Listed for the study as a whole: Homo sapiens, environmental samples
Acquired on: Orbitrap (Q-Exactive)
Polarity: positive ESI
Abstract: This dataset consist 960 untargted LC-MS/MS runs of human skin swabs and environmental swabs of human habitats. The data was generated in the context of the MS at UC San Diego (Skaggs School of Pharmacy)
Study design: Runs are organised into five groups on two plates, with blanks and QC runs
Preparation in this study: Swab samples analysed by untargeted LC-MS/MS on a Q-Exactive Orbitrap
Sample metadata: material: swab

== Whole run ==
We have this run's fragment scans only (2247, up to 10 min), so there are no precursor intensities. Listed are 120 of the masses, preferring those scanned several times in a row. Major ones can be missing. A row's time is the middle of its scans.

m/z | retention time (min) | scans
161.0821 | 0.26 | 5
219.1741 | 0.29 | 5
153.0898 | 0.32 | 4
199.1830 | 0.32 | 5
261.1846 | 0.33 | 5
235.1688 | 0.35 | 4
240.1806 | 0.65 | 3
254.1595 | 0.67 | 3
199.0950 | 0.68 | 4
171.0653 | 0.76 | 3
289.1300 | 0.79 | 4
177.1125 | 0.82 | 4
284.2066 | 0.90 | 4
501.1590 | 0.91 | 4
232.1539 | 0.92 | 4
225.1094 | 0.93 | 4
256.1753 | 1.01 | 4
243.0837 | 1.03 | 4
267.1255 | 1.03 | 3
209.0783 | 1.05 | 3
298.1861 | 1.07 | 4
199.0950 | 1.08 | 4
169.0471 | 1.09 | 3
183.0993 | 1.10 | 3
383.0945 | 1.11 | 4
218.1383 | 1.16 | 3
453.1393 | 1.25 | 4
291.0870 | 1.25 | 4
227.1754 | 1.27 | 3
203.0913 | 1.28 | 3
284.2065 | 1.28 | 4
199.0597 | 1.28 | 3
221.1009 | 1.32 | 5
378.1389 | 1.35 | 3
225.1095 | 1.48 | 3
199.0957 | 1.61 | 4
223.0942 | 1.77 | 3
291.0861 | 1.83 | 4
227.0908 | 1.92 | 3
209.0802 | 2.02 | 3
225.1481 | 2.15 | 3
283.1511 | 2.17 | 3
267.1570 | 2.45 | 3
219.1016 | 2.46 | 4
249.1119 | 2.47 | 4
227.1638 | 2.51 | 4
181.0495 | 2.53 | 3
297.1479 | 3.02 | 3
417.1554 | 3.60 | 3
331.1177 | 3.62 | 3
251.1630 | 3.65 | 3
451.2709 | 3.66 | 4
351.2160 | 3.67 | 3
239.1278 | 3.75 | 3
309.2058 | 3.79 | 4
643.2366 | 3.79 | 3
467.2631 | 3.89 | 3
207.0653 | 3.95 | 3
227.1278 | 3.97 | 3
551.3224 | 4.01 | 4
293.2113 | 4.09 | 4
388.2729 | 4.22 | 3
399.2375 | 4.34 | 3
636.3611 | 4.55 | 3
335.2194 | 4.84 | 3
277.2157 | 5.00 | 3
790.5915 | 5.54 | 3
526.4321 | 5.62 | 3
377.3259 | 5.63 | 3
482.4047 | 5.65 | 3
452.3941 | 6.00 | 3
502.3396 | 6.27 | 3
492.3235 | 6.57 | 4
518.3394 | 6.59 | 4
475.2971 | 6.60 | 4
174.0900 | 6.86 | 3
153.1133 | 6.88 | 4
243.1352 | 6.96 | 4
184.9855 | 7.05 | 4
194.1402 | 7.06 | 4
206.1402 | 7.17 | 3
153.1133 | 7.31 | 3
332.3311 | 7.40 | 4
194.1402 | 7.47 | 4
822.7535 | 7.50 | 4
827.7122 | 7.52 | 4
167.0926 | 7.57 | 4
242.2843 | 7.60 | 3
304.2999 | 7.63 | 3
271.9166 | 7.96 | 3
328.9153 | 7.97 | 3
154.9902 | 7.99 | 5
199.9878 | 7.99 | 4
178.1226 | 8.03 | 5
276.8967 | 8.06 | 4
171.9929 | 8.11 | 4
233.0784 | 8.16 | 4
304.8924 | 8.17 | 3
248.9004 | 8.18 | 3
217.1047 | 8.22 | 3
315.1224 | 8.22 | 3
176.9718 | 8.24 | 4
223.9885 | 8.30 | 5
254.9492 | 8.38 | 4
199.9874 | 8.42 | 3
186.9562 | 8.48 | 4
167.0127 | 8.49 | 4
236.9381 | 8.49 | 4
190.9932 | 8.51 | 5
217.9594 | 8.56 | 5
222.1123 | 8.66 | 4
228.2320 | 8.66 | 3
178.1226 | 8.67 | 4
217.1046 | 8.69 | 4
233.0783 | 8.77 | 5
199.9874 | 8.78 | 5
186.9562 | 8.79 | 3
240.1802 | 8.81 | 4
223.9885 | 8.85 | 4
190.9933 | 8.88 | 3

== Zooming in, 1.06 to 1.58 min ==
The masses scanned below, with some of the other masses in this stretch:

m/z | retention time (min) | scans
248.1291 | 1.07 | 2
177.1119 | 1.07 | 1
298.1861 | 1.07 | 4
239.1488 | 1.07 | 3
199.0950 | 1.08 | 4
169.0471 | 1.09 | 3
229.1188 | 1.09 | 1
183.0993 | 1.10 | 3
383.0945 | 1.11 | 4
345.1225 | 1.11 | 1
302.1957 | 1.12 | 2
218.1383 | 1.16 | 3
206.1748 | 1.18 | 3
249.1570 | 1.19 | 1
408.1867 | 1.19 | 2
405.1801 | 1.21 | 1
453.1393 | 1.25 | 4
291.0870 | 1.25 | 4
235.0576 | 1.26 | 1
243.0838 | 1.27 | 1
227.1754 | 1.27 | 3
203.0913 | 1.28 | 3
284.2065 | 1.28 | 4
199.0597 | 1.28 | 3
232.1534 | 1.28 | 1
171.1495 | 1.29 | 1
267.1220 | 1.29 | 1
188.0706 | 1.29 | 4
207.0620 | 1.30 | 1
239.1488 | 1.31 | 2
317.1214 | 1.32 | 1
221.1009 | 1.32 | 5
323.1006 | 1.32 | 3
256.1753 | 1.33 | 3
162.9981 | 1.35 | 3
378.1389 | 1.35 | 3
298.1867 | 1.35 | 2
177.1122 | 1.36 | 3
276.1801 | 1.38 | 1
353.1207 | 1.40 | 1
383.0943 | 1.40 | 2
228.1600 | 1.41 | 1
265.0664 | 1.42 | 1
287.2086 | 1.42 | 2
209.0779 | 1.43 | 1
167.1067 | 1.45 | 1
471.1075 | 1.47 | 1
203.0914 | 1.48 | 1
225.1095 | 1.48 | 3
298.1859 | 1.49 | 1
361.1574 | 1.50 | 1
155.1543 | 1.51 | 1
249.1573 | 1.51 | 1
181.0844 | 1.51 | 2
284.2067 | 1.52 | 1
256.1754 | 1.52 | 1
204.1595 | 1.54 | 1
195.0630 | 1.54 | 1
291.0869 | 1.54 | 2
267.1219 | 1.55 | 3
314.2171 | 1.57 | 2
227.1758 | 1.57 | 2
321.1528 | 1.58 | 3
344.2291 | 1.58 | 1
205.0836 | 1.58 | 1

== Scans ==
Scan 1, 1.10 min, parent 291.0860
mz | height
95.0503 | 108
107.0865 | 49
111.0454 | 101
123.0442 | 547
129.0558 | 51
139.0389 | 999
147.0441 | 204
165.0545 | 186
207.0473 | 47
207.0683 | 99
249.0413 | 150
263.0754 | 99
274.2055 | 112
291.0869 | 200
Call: [M+H]+ of C15H14O6; a weak lead is epicatechin, Oc1cc(O)c2c(c1)OC(c1ccc(O)c(O)c1)C(O)C2 or something close to it. (p = 0.62).
Ranked candidates for C15H14O6 [M+H]+: epicatechin, Oc1cc(O)c2c(c1)OC(c1ccc(O)c(O)c1)C(O)C2 (0.41) | Oc1cc(O)c(CC2OC2c2ccc(O)c(O)c2)c(O)c1 (0.05) | none of these (0.54)
Peak formulas, by exact mass: 95.0503 C6H7O+ (loss of C9H8O5) | 107.0865 C8H11+ (loss of C7H4O6) | 123.0442 C7H7O2+ (loss of C8H8O4) | 129.0558 C6H9O3+ (loss of C9H6O3) | 139.0389 C7H7O3+ (loss of C8H8O3) | 147.0441 C9H7O2+ (loss of C6H8O4) | 165.0545 C9H9O3+ (loss of C6H6O3) | 291.0869 C15H15O6+ precursor

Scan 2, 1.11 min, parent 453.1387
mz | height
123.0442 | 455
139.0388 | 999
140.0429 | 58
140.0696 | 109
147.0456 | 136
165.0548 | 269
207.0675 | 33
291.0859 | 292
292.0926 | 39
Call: [M+H]+ of C21H24O11; a weak lead is Catechin 7-O-glucopyranoside, OCC1OC(Oc2cc(O)c3c(c2)OC(c2ccc(O)c(O)c2)C(O)C3)C(O)C(O)C1O or something close to it. (p = 0.50). Likely class: Flavonoids.
Peak formulas, by exact mass: 123.0442 C7H7O2+ | 139.0388 C7H7O3+ | 165.0548 C9H9O3+ | 291.0859 C15H15O6+ (loss of C6H10O5)

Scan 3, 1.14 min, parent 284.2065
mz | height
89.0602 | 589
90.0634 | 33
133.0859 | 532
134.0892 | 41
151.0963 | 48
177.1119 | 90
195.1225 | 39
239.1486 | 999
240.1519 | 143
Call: Tentatively 3,6,9,12,15-Pentaoxaheptadecan-1-ol, CCOCCOCCOCCOCCOCCO (C12H26O6, [M+NH4]+). (p = 0.55). Likely class: Organooxygen compounds.
Ranked candidates for C12H26O6 [M+NH4]+: 3,6,9,12,15-Pentaoxaheptadecan-1-ol, CCOCCOCCOCCOCCOCCO (0.55) | none of these (0.45)
Peak formulas, by exact mass: 89.0602 C4H9O2+ | 151.0963 C6H15O4+ (loss of C6H15NO2) | 239.1486 C10H23O6+ (loss of C2H7N)

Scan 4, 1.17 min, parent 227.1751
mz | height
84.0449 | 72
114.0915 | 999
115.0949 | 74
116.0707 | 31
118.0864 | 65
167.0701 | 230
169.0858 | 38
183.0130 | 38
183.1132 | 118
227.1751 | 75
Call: The ion is C12H23N2O2+. (p = 0.92).
Peak formulas, by exact mass: 84.0449 C4H6NO+ (loss of C8H17NO) | 114.0915 C6H12NO+ (loss of C6H11NO) | 118.0864 C5H12NO2+ (loss of C7H11N) | 183.1132 C9H15N2O2+ (loss of C3H8) | 227.1751 C12H23N2O2+ precursor

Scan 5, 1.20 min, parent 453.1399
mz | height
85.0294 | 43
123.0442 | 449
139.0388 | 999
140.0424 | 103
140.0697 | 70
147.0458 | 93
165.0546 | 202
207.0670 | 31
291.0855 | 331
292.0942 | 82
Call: [M+H]+ of C21H24O11; a weak lead is Catechin 7-O-glucopyranoside, OCC1OC(Oc2cc(O)c3c(c2)OC(c2ccc(O)c(O)c2)C(O)C3)C(O)C(O)C1O or something close to it. (p = 0.50). Likely class: Flavonoids.
Peak formulas, by exact mass: 85.0294 C4H5O2+ | 123.0442 C7H7O2+ | 139.0388 C7H7O3+ | 165.0546 C9H9O3+ | 291.0855 C15H15O6+ (loss of C6H10O5)

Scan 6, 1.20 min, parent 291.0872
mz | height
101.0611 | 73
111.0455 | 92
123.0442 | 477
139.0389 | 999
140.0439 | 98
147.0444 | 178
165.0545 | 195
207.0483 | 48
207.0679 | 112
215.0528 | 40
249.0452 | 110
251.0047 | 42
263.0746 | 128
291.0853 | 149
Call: [M+H]+ of C15H14O6; a weak lead is epicatechin, Oc1cc(O)c2c(c1)OC(c1ccc(O)c(O)c1)C(O)C2 or something close to it. (p = 0.63). Likely class: Flavonoids.
Ranked candidates for C15H14O6 [M+H]+: epicatechin, Oc1cc(O)c2c(c1)OC(c1ccc(O)c(O)c1)C(O)C2 (0.42) | Oc1cc(O)c(CC2OC2c2ccc(O)c(O)c2)c(O)c1 (0.05) | none of these (0.53)
Peak formulas, by exact mass: 123.0442 C7H7O2+ (loss of C8H8O4) | 139.0389 C7H7O3+ (loss of C8H8O3) | 147.0444 C9H7O2+ (loss of C6H8O4) | 165.0545 C9H9O3+ (loss of C6H6O3) | 291.0853 C15H15O6+ precursor

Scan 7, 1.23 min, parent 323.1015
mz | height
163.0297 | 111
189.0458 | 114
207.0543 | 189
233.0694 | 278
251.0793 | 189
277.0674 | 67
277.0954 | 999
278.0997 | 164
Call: Likely metal adduct ion. (p = 0.51)

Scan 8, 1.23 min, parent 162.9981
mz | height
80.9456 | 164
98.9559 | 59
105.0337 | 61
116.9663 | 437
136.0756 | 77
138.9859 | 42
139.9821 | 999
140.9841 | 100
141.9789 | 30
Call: Likely inorganic or metal-containing ion. (p = 0.80)

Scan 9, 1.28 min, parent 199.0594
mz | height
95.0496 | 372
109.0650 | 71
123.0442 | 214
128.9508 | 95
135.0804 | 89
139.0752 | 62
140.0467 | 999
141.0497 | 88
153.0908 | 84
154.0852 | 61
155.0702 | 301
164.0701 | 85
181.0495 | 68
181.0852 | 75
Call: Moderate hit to Syringic acid, COc1cc(C(=O)O)cc(OC)c1O; C9H10O5 as [M+H]+. The formula is firmer than the structure. Class: Benzenoids / Benzene and substituted derivatives.
Peak formulas, by exact mass: 95.0496 C6H7O+ (loss of C3H4O4) | 123.0442 C7H7O2+ (loss of C2H4O3) | 140.0467 C7H8O3+• | 155.0702 C8H11O3+ (loss of CO2) | 181.0495 C9H9O4+ (loss of H2O)

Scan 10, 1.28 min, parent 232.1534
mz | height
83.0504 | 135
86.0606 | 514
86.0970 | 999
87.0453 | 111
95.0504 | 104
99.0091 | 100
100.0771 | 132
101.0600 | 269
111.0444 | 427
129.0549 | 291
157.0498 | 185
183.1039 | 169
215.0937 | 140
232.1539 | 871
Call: The ion is C11H22NO4+. This scan alone may not settle the call. (p = 0.93).
Peak formulas, by exact mass: 101.0600 C5H9O2+ (loss of C6H13NO2) | 111.0444 C6H7O2+ | 129.0549 C6H9O3+ (loss of C5H13NO) | 232.1539 C11H22NO4+ precursor

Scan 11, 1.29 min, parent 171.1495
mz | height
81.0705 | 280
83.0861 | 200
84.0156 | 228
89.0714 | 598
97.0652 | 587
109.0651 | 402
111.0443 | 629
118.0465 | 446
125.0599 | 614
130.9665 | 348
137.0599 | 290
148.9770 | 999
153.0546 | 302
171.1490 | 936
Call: Ion formula probably C9H19N2O+. This scan alone may not settle the call. Much of the strong signal is not assigned to this ion.

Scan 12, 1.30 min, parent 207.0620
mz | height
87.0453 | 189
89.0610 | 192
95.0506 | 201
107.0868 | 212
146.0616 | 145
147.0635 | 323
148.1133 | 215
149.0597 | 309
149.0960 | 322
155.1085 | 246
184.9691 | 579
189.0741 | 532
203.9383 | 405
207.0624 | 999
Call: Ion formula probably C9H12NaO4+. Another ion of the same compound would help confirm this.

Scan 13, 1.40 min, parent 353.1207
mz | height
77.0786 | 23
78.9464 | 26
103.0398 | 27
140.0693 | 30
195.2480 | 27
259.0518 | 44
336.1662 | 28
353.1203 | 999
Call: The ion is C15H22NaO8+. Another ion of the same compound would help confirm this.

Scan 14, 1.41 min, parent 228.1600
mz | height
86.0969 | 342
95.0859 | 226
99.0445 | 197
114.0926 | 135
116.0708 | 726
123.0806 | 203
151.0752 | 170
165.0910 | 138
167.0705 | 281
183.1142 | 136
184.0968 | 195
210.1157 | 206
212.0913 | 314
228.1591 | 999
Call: Ion formula probably C12H22NO3+.

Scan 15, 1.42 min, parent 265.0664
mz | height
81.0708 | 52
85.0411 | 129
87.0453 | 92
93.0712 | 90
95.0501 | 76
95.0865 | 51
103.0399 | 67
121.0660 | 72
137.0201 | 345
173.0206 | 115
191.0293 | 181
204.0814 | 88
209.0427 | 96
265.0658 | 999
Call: Fragments with one fitting formula: 103.0399 C4H7O3+, 95.0865 C7H11+, 95.0501 C6H7O+, 81.0708 C6H9+. Formula: undetermined. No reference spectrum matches.

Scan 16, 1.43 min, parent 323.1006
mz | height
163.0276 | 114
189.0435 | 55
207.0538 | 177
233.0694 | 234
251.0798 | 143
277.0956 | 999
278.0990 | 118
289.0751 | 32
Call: Likely metal adduct ion. (p = 0.51)

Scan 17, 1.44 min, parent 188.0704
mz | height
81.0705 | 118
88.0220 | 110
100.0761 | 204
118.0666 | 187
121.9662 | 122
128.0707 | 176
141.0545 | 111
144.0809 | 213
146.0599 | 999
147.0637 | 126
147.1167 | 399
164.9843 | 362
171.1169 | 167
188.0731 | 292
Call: The ion is C11H10NO2+.

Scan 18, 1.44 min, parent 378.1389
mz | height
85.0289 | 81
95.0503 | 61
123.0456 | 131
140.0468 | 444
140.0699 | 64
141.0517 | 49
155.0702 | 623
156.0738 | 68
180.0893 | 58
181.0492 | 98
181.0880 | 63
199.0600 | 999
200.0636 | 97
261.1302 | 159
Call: Glucosyringic acid, COc1cc(C(=O)O)cc(OC)c1OC1OC(CO)C(O)C(O)C1O or a close isomer (C15H20O10, [M+NH4]+). (p = 0.94). Likely class: Tannins.
Ranked candidates for C15H20O10 [M+NH4]+: Glucosyringic acid, COc1cc(C(=O)O)cc(OC)c1OC1OC(CO)C(O)C(O)C1O (0.40) | Benzoic acid + 1O, 2MeO, O-Hex, COc1cc(C(=O)OC2OC(CO)C(O)C(O)C2O)cc(OC)c1O (0.12) | none of these (0.48)
Peak formulas, by exact mass: 85.0289 C4H5O2+ | 140.0468 C7H8O3+• | 155.0702 C8H11O3+ | 181.0492 C9H9O4+ (loss of C6H15NO6) | 199.0600 C9H11O5+ (loss of C6H13NO5)

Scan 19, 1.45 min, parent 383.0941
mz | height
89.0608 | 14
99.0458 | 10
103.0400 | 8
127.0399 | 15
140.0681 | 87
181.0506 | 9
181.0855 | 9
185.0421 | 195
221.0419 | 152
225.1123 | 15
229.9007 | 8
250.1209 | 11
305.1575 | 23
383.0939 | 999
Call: Appears at about the same time as scan 18, and the two masses fit one molecule, C15H20O10, as [M+NH4]+ there and [M+Na]+ here. That would make the ion C15H20NaO10+.
Ranked candidates for C15H20O10 [M+Na]+: Benzoic acid + 1O, 2MeO, O-Hex, COc1cc(C(=O)OC2OC(CO)C(O)C(O)C2O)cc(OC)c1O (0.10) | Glucosyringic acid, COc1cc(C(=O)O)cc(OC)c1OC1OC(CO)C(O)C(O)C1O (0.08) | none of these (0.82)
Peak formulas, by exact mass: 89.0608 C4H9O2+ | 103.0400 C4H7O3+ | 127.0399 C6H7O3+ | 181.0506 C9H9O4+ | 181.0855 C10H13O3+ | 185.0421 C6H10NaO5+ (loss of C9H10O5) | 221.0419 C9H10NaO5+ (loss of C6H10O5) | 225.1123 C12H17O4+ (loss of C3H3NaO6) | 383.0939 C15H20NaO10+ precursor

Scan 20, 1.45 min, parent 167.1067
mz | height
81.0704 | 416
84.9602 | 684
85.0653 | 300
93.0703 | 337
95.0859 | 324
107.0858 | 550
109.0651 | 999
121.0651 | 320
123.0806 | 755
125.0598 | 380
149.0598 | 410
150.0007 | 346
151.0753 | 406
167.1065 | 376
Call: Ion C10H15O2+, likely [M+H]+ of C10H14O2; structure open. (p = 0.91).
Peak formulas, by exact mass: 81.0704 C6H9+ (loss of C4H6O2) | 85.0653 C5H9O+ (loss of C5H6O) | 93.0703 C7H9+ (loss of C3H6O2) | 95.0859 C7H11+ (loss of C3H4O2) | 107.0858 C8H11+ (loss of C2H4O2) | 109.0651 C7H9O+ (loss of C3H6O) | 121.0651 C8H9O+ (loss of C2H6O) | 123.0806 C8H11O+ (loss of C2H4O) | 125.0598 C7H9O2+ (loss of C3H6) | 151.0753 C9H11O2+ (loss of CH4) | 167.1065 C10H15O2+ precursor

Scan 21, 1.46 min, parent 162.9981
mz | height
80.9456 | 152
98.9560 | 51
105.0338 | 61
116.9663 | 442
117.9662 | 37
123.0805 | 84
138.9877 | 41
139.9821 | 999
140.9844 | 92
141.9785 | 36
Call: Likely inorganic or metal-containing ion. (p = 0.80)

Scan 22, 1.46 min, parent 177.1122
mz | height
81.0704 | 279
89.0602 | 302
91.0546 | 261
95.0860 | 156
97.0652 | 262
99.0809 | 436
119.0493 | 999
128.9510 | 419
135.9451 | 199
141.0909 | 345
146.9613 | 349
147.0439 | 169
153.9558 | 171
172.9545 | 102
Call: Ion C8H17O4+, likely [M+H]+ of C8H16O4; structure open. Much of the strong signal is not assigned to this ion.

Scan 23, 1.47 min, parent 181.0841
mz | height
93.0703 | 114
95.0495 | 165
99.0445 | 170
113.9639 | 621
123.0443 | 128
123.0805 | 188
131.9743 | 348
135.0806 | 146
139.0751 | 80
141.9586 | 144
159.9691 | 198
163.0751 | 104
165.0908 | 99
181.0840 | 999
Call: Ion formula probably C8H14NaO3+. The call may need more than this one scan.

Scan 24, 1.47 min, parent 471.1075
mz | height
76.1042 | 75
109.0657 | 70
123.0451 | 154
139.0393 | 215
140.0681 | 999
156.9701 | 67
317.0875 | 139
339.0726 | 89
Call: Fragments with one fitting formula: 139.0393 C7H7O3+, 123.0451 C7H7O2+, 109.0657 C7H9O+. Formula: undetermined. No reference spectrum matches.

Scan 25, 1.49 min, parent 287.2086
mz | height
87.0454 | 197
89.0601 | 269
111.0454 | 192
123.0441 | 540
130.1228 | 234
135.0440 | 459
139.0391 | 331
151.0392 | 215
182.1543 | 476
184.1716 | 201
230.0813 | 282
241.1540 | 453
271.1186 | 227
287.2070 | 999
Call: Fragments with one fitting formula: 130.1228 C7H16NO+. Formula: undetermined. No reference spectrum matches.

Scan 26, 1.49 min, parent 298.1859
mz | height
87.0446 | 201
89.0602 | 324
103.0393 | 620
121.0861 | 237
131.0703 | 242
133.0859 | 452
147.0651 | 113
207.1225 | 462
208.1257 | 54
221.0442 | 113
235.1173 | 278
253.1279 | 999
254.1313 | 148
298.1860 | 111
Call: Ion C12H28NO7+, likely [M+NH4]+ of C12H24O7; structure open. (p = 0.97). Likely class: Carboxylic acids and derivatives.
Ranked candidates for C12H24O7 [M+NH4]+: CCOC(=O)COCCOCCOCCOCCO (0.48) | none of these (0.52)
Peak formulas, by exact mass: 87.0446 C4H7O2+ | 89.0602 C4H9O2+ | 103.0393 C4H7O3+ | 121.0861 C5H13O3+ (loss of C7H15NO4) | 131.0703 C6H11O3+ | 147.0651 C6H11O4+ | 207.1225 C9H19O5+ (loss of C3H9NO2) | 235.1173 C10H19O6+ | 253.1279 C10H21O7+ (loss of C2H7N) | 298.1860 C12H28NO7+ precursor

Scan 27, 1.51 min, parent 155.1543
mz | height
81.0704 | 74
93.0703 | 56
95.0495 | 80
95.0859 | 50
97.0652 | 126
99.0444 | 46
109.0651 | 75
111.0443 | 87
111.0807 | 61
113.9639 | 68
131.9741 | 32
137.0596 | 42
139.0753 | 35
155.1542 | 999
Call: Fragments with one fitting formula: 95.0859 C7H11+, 81.0704 C6H9+. Formula: undetermined. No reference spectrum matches.

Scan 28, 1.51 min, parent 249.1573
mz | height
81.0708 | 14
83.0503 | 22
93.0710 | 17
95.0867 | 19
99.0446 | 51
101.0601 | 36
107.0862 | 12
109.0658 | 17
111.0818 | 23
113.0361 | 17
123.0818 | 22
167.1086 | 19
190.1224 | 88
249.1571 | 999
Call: Ion C12H22N2NaO2+, likely [M+Na]+ of C12H22N2O2; structure open. Another ion of the same compound would help confirm this. (p = 0.74).
Peak formulas, by exact mass: 81.0708 C6H9+ (loss of C6H13N2NaO2) | 93.0710 C7H9+ (loss of C5H13N2NaO2) | 99.0446 C5H7O2+ (loss of C7H15N2Na) | 101.0601 C5H9O2+ (loss of C7H13N2Na) | 107.0862 C8H11+ (loss of C4H11N2NaO2) | 109.0658 C7H9O+ (loss of C5H13N2NaO) | 190.1224 C12H16NO+ | 249.1571 C12H22N2NaO2+ precursor

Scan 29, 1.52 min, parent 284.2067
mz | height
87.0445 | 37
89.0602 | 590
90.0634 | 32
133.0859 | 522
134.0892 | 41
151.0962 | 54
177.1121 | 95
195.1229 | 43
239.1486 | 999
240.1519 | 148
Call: Tentatively 3,6,9,12,15-Pentaoxaheptadecan-1-ol, CCOCCOCCOCCOCCOCCO (C12H26O6, [M+NH4]+). (p = 0.55). Likely class: Organooxygen compounds.
Ranked candidates for C12H26O6 [M+NH4]+: 3,6,9,12,15-Pentaoxaheptadecan-1-ol, CCOCCOCCOCCOCCOCCO (0.55) | none of these (0.45)
Peak formulas, by exact mass: 89.0602 C4H9O2+ | 151.0962 C6H15O4+ (loss of C6H15NO2) | 195.1229 C8H19O5+ (loss of C4H11NO) | 239.1486 C10H23O6+ (loss of C2H7N)

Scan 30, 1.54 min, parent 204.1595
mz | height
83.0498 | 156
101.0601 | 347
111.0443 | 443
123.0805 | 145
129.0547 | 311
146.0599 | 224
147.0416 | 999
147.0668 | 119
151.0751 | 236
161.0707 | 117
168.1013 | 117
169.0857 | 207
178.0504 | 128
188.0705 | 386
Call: Ion formula probably C10H22NO3+. Much of the strong signal is not assigned to this ion.

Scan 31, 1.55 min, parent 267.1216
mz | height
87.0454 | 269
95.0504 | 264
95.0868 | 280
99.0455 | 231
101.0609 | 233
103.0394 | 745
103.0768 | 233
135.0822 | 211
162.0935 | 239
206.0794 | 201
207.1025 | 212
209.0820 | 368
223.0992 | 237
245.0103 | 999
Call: Fragments with one fitting formula: 103.0394 C4H7O3+. Formula: undetermined. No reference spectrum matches.

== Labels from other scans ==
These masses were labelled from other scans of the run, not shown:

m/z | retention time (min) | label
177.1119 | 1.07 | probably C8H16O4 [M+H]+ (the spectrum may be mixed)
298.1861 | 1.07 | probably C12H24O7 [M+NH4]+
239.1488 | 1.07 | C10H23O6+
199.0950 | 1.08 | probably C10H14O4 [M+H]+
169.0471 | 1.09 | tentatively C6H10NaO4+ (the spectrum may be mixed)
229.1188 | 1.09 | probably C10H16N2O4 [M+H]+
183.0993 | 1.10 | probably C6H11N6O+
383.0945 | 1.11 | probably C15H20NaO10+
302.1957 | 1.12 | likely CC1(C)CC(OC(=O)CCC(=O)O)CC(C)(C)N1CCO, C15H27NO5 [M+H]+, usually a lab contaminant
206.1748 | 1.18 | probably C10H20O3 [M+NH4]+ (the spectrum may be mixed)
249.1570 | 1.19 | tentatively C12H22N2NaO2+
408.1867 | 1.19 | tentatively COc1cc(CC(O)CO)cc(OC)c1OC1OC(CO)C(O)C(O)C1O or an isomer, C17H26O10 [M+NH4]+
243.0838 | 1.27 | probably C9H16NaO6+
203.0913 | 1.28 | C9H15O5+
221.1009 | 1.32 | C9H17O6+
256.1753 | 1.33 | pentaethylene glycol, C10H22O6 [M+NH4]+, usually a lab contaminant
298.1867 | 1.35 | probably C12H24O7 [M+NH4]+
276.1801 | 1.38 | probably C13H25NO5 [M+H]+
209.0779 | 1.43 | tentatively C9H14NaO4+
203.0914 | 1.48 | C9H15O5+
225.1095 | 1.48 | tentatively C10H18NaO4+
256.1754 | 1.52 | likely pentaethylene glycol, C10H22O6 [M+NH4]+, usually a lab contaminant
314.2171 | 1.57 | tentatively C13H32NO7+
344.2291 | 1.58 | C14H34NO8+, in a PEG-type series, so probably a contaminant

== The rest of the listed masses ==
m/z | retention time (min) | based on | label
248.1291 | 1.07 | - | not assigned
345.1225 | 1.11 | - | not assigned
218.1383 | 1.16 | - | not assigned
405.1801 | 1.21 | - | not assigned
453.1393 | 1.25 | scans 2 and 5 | tentatively Catechin 7-O-glucopyranoside or an isomer, C21H24O11 [M+H]+
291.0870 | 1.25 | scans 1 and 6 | tentatively epicatechin or an isomer, C15H14O6 [M+H]+
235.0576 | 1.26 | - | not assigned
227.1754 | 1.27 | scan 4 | C12H23N2O2+
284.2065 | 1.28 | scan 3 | tentatively 3,6,9,12,15-Pentaoxaheptadecan-1-ol, C12H26O6 [M+NH4]+, usually a lab contaminant
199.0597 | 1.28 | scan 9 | tentatively Syringic acid or an isomer, C9H10O5 [M+H]+
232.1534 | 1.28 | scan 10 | probably C11H22NO4+
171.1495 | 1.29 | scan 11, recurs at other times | tentatively C9H19N2O+ (the spectrum may be mixed) (perhaps background, or a peak's tail)
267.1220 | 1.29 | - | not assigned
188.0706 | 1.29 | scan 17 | probably C11H10NO2+
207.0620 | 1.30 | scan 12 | tentatively C9H12NaO4+
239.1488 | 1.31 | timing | probably [M+H]+ of the molecule that gives 256.1753 (pentaethylene glycol), usually a lab contaminant
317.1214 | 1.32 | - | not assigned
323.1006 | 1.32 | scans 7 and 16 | probably a metal adduct ion
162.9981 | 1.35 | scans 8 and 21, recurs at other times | probably an inorganic or metal-containing ion (perhaps background, or a peak's tail)
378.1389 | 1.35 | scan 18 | Glucosyringic acid or an isomer, C15H20O10 [M+NH4]+
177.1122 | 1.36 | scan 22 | probably C8H16O4 [M+H]+ (the spectrum may be mixed)
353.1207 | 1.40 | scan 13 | probably C15H22NaO8+
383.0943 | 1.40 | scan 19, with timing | probably [M+Na]+ of the molecule that gives 378.1389 (Glucosyringic acid or an isomer)
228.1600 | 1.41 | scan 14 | tentatively C12H22NO3+
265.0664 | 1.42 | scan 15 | not assigned
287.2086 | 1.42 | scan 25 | not assigned
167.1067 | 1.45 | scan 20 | probably C10H14O2 [M+H]+
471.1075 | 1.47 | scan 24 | not assigned
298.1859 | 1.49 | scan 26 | probably C12H24O7 [M+NH4]+
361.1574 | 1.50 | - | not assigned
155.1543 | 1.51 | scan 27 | not assigned
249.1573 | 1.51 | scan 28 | probably C12H22N2O2 [M+Na]+
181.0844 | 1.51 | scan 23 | tentatively C8H14NaO3+
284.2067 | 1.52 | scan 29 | tentatively 3,6,9,12,15-Pentaoxaheptadecan-1-ol, C12H26O6 [M+NH4]+, usually a lab contaminant
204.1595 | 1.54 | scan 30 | tentatively C10H22NO3+ (the spectrum may be mixed)
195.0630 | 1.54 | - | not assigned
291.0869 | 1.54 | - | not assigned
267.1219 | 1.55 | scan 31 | not assigned
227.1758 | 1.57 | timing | probably [M+H]+ of the molecule that gives 249.1573 (C12H22N2O2)
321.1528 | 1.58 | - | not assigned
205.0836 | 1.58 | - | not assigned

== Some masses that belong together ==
- At 1.33 min, 2 masses probably come from one molecule, pentaethylene glycol (C10H22O6), usually a lab contaminant: 256.1753 [M+NH4]+ and 239.1488 [M+H]+.
- At 1.35 min, 2 masses probably come from one molecule, Glucosyringic acid or an isomer (C15H20O10): 378.1389 [M+NH4]+ and 383.0943 [M+Na]+.
- At 1.51 min, 2 masses probably come from one molecule, C12H22N2O2: 249.1573 [M+Na]+ and 227.1758 [M+H]+.